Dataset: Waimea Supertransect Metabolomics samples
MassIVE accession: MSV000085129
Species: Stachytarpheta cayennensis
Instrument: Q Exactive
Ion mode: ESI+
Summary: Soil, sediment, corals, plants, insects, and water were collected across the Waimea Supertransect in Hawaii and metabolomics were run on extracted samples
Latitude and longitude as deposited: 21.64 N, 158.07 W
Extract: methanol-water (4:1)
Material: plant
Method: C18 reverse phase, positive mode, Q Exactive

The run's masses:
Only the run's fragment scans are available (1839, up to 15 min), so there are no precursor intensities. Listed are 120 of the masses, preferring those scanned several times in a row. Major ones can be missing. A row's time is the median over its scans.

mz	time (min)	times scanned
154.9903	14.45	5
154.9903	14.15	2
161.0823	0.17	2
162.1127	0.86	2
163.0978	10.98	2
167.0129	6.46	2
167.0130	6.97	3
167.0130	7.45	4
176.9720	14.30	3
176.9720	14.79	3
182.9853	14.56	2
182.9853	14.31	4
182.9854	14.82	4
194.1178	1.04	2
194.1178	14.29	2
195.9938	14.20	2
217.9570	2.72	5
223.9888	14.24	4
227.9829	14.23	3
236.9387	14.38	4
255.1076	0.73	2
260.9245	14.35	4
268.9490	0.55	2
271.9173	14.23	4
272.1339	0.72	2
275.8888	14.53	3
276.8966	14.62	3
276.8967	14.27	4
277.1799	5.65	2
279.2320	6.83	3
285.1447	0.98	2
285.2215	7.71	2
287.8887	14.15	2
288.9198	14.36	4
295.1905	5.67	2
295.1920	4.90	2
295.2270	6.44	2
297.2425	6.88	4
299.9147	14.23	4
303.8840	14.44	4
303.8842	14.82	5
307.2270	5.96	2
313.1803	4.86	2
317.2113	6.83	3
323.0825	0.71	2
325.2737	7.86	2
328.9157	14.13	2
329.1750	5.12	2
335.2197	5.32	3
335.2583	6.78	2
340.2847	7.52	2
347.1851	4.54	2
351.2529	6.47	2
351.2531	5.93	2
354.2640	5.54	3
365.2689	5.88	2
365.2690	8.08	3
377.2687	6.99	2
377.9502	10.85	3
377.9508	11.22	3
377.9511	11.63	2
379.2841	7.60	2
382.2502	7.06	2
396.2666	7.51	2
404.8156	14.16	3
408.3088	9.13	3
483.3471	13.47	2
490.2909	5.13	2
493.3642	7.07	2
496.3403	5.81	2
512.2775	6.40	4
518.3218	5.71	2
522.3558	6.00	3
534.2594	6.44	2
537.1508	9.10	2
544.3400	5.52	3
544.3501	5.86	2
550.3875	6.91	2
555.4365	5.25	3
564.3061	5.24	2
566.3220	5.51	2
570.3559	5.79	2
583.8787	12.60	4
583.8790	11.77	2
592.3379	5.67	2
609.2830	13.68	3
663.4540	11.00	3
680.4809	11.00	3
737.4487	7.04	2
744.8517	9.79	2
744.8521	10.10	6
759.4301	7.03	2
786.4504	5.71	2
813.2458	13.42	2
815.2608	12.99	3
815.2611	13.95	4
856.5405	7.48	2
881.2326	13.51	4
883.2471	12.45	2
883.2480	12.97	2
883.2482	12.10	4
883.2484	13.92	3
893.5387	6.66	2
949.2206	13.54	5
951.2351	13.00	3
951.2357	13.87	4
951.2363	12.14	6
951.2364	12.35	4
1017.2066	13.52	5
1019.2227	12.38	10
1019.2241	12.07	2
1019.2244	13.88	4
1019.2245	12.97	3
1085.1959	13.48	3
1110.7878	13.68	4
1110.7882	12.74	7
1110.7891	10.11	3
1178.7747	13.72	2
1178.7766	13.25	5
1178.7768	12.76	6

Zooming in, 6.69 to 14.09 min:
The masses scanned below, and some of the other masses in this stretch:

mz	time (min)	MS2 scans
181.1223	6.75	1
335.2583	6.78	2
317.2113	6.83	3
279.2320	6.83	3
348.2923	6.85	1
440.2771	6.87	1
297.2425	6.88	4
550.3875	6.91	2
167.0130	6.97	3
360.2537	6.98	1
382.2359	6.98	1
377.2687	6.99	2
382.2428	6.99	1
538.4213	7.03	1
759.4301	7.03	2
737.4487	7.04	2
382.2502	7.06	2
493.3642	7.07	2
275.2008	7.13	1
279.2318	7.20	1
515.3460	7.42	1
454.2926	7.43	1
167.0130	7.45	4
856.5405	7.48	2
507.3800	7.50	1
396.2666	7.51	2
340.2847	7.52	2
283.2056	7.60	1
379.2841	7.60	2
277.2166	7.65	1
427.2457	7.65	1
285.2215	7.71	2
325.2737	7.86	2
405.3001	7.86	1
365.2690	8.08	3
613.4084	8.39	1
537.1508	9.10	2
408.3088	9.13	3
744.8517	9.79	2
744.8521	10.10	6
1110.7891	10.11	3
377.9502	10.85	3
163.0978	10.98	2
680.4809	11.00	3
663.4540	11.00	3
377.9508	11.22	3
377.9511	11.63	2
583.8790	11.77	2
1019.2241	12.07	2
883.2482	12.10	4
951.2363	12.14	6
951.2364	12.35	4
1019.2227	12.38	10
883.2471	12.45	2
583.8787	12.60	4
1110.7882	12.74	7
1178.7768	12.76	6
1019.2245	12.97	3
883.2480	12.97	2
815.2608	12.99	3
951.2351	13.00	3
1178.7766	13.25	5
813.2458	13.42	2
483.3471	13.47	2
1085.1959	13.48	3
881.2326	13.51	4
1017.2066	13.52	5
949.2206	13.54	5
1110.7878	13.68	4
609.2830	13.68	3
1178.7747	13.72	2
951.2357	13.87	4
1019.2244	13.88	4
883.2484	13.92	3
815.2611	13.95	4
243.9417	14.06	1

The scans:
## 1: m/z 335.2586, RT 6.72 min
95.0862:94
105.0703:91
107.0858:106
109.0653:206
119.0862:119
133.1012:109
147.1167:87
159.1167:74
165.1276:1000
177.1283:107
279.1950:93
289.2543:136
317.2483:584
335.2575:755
The ion is C21H35O3+.

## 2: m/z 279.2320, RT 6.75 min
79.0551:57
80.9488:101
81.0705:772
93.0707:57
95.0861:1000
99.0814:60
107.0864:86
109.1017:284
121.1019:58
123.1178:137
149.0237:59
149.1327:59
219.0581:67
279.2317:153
The ion is C18H31O2+.

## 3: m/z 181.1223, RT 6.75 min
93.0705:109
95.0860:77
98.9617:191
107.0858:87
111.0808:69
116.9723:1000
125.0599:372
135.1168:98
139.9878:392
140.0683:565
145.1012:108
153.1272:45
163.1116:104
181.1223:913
The ion is C11H17O2+. A better scan would help confirm this. Much of the strong signal is not assigned to this ion.

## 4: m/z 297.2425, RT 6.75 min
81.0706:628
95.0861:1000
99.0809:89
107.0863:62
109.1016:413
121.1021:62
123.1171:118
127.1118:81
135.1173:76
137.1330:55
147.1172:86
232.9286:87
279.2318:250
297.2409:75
The ion is C18H33O3+.

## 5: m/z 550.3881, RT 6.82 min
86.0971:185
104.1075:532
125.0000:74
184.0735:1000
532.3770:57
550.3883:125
LPC 20:1, C28H56NO7P, [M+H]+; lysophosphatidylcholine by its class-specific fragments.

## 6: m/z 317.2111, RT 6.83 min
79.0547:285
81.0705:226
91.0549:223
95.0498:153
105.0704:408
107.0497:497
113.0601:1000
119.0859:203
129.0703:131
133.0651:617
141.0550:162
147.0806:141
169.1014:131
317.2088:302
The ion is C20H29O3+.

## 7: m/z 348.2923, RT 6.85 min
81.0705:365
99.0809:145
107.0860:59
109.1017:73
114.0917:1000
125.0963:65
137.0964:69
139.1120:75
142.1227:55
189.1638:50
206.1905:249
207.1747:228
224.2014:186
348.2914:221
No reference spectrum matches. Formula: undetermined. Fragments with one fitting formula: 139.1120 C9H15O+, 114.0917 C6H12NO+, 109.1017 C8H13+, 99.0809 C6H11O+, 81.0705 C6H9+.

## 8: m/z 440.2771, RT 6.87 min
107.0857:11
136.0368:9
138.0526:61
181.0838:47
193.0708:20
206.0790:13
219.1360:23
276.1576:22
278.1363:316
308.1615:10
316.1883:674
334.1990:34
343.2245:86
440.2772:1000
The ion is C25H39NNaO4+. Another ion of the same compound would help confirm this.

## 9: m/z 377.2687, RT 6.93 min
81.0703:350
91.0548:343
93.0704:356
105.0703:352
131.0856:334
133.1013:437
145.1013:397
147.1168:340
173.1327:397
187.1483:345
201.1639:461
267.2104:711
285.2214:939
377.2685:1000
The ion is C23H37O4+.

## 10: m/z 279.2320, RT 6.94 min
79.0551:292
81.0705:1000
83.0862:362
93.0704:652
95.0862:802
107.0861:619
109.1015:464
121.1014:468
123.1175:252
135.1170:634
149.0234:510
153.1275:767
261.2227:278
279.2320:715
The ion is C18H31O2+.

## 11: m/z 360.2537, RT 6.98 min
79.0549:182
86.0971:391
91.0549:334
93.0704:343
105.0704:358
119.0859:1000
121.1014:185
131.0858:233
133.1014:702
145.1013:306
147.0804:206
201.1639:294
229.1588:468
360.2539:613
Ion C22H34NO3+, likely [M+H]+ of C22H33NO3; structure open.

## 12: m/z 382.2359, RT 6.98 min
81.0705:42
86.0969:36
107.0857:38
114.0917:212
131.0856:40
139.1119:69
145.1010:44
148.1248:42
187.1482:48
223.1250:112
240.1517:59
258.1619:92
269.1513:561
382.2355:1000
Comes out with scan 11, and the two masses fit one molecule, C22H33NO3, as [M+H]+ there and [M+Na]+ here. The ion is then C22H33NNaO3+.

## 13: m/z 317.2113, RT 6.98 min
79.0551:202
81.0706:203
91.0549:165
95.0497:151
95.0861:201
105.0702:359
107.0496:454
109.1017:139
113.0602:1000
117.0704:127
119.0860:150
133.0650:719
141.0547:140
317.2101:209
The ion is C20H29O3+.

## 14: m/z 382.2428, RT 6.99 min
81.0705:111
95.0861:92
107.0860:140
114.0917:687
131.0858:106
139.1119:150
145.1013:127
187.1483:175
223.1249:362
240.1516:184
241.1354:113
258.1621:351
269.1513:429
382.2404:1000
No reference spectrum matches. Formula: undetermined. Fragments with one fitting formula: 145.1013 C11H13+, 139.1119 C9H15O+, 114.0917 C6H12NO+, 107.0860 C8H11+, 81.0705 C6H9+.

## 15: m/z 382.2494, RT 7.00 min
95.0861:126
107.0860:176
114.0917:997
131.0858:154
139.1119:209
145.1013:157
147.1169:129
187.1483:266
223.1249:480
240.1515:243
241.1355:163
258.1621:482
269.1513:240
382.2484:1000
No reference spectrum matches. Formula: undetermined. Fragments with one fitting formula: 145.1013 C11H13+, 139.1119 C9H15O+, 131.0858 C10H11+, 114.0917 C6H12NO+, 107.0860 C8H11+.

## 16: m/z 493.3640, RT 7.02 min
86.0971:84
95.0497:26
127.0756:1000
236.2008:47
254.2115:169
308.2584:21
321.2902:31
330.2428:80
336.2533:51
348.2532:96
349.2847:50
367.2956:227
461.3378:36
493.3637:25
Ion C28H49N2O5+, likely [M+H]+ of C28H48N2O5; structure open.

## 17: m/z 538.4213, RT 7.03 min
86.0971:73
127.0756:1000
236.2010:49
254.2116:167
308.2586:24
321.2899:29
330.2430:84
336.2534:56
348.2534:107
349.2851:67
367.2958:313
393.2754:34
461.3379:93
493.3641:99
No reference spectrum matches. Formula: undetermined. Fragments with one fitting formula: 127.0756 C7H11O2+, 86.0971 C5H12N+.

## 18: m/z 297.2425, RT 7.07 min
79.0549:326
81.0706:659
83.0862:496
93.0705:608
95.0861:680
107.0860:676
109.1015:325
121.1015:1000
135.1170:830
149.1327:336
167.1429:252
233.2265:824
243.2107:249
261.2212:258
The ion is C18H33O3+.

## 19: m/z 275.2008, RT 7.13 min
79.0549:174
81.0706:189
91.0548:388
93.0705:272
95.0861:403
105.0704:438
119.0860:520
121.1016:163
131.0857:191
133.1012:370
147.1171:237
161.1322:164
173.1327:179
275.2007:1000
The ion is C18H27O2+.

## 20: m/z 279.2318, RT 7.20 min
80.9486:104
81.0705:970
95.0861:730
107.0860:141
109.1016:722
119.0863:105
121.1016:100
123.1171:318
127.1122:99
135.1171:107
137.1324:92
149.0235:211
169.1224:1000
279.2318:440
The ion is C18H31O2+.

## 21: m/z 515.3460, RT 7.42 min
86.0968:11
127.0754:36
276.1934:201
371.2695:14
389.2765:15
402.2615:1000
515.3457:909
The ion is C28H48N2NaO5+. Another ion of the same compound would help confirm this.

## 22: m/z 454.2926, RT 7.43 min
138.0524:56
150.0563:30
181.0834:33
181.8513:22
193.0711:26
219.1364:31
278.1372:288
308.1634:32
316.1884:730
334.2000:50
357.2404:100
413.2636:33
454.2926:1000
The ion is C26H41NNaO4+. Another ion of the same compound would help confirm this.

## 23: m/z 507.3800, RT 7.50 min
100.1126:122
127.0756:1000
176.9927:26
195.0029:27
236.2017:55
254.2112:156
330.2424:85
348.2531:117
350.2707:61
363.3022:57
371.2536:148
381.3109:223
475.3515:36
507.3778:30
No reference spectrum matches. Formula: undetermined. Fragments with one fitting formula: 127.0756 C7H11O2+, 100.1126 C6H14N+.

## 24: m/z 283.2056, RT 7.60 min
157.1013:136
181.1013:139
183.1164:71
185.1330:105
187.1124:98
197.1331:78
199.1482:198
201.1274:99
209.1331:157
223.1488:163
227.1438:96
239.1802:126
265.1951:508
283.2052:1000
The ion is C20H27O+.

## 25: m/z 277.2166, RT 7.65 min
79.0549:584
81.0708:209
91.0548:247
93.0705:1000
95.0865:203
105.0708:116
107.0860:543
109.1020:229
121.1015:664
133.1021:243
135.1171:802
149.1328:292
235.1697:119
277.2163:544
The ion is C18H29O2+.

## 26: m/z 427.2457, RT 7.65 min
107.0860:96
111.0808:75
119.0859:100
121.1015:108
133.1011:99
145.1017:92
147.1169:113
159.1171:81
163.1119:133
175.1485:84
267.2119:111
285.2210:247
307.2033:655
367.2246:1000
Ion C24H36NaO5+, likely [M+Na]+ of C24H36O5; structure open.

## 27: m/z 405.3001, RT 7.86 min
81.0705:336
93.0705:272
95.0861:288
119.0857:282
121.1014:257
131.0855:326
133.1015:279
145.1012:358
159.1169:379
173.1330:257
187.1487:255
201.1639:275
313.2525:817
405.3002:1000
The ion is C25H41O4+. Likely class: Glycerolipids.

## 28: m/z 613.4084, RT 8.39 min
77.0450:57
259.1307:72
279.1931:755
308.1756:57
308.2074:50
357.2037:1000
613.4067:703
Ion formula probably C35H58NaO7+.

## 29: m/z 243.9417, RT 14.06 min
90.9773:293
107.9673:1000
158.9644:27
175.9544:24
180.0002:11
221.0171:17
Likely inorganic or metal-containing ion.

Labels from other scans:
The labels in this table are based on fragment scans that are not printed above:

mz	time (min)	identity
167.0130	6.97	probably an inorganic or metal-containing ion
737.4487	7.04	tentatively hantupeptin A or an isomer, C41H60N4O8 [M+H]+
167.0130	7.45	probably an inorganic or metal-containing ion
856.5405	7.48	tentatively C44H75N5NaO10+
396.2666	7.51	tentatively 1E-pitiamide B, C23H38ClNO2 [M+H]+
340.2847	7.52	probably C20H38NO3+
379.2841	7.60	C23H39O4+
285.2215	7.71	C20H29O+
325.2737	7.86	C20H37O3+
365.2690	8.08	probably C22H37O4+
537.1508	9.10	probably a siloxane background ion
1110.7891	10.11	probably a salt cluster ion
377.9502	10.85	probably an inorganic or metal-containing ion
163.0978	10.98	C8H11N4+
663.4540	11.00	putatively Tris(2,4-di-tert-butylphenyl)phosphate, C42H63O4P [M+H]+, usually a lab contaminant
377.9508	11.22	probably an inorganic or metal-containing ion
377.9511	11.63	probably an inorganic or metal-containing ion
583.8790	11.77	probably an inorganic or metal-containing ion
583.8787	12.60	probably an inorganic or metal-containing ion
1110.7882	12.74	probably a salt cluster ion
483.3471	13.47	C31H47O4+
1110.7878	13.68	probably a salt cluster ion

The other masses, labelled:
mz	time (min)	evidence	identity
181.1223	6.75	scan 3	probably C11H17O2+ (the spectrum may be mixed)
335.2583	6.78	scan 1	C21H35O3+
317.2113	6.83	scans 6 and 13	C20H29O3+
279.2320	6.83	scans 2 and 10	C18H31O2+
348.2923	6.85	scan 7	unknown
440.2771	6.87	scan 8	probably C25H39NNaO4+
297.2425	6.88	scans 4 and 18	C18H33O3+
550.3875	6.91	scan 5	LPC 20:1, C28H56NO7P [M+H]+
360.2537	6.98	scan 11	probably C22H33NO3 [M+H]+
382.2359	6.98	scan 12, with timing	probably [M+Na]+ of the molecule that gives 360.2537 (C22H33NO3)
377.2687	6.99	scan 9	C23H37O4+
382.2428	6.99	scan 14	unknown
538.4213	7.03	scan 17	unknown
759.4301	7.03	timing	probably [M+Na]+ of the molecule that gives 737.4487 (tentatively hantupeptin A or an isomer)
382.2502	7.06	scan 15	unknown
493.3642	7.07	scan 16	probably C28H48N2O5 [M+H]+
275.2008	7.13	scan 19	C18H27O2+
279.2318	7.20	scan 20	C18H31O2+
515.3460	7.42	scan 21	probably C28H48N2NaO5+
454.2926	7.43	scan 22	probably C26H41NNaO4+
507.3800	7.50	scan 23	unknown
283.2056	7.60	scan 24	C20H27O+
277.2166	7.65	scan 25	C18H29O2+
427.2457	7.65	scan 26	probably C24H36O5 [M+Na]+
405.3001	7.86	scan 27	C25H41O4+
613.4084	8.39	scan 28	tentatively C35H58NaO7+
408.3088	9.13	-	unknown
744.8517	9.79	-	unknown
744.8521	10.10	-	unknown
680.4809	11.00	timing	probably [M+NH4]+ of the molecule that gives 663.4540 (putatively Tris(2,4-di-tert-butylphenyl)phosphate), usually a lab contaminant
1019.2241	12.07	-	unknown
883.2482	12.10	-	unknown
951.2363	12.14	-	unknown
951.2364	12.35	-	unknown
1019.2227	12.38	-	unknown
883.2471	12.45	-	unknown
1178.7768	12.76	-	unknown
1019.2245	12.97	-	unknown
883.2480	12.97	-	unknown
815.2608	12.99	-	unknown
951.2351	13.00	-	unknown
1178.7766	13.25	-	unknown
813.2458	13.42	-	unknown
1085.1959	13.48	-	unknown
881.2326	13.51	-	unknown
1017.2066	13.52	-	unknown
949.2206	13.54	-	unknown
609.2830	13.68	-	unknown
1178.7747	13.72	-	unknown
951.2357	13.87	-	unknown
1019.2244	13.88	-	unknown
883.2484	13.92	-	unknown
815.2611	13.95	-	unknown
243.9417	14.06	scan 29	probably an inorganic or metal-containing ion

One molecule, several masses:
- At 6.98 min, 2 masses probably come from one molecule, C22H33NO3: 360.2537 [M+H]+ and 382.2359 [M+Na]+.
- At 7.04 min, 2 masses probably come from one molecule, tentatively hantupeptin A or an isomer (C41H60N4O8): 737.4487 [M+H]+ and 759.4301 [M+Na]+.
- At 11.00 min, 2 masses probably come from one molecule, putatively Tris(2,4-di-tert-butylphenyl)phosphate (C42H63O4P), usually a lab contaminant: 663.4540 [M+H]+ and 680.4809 [M+NH4]+.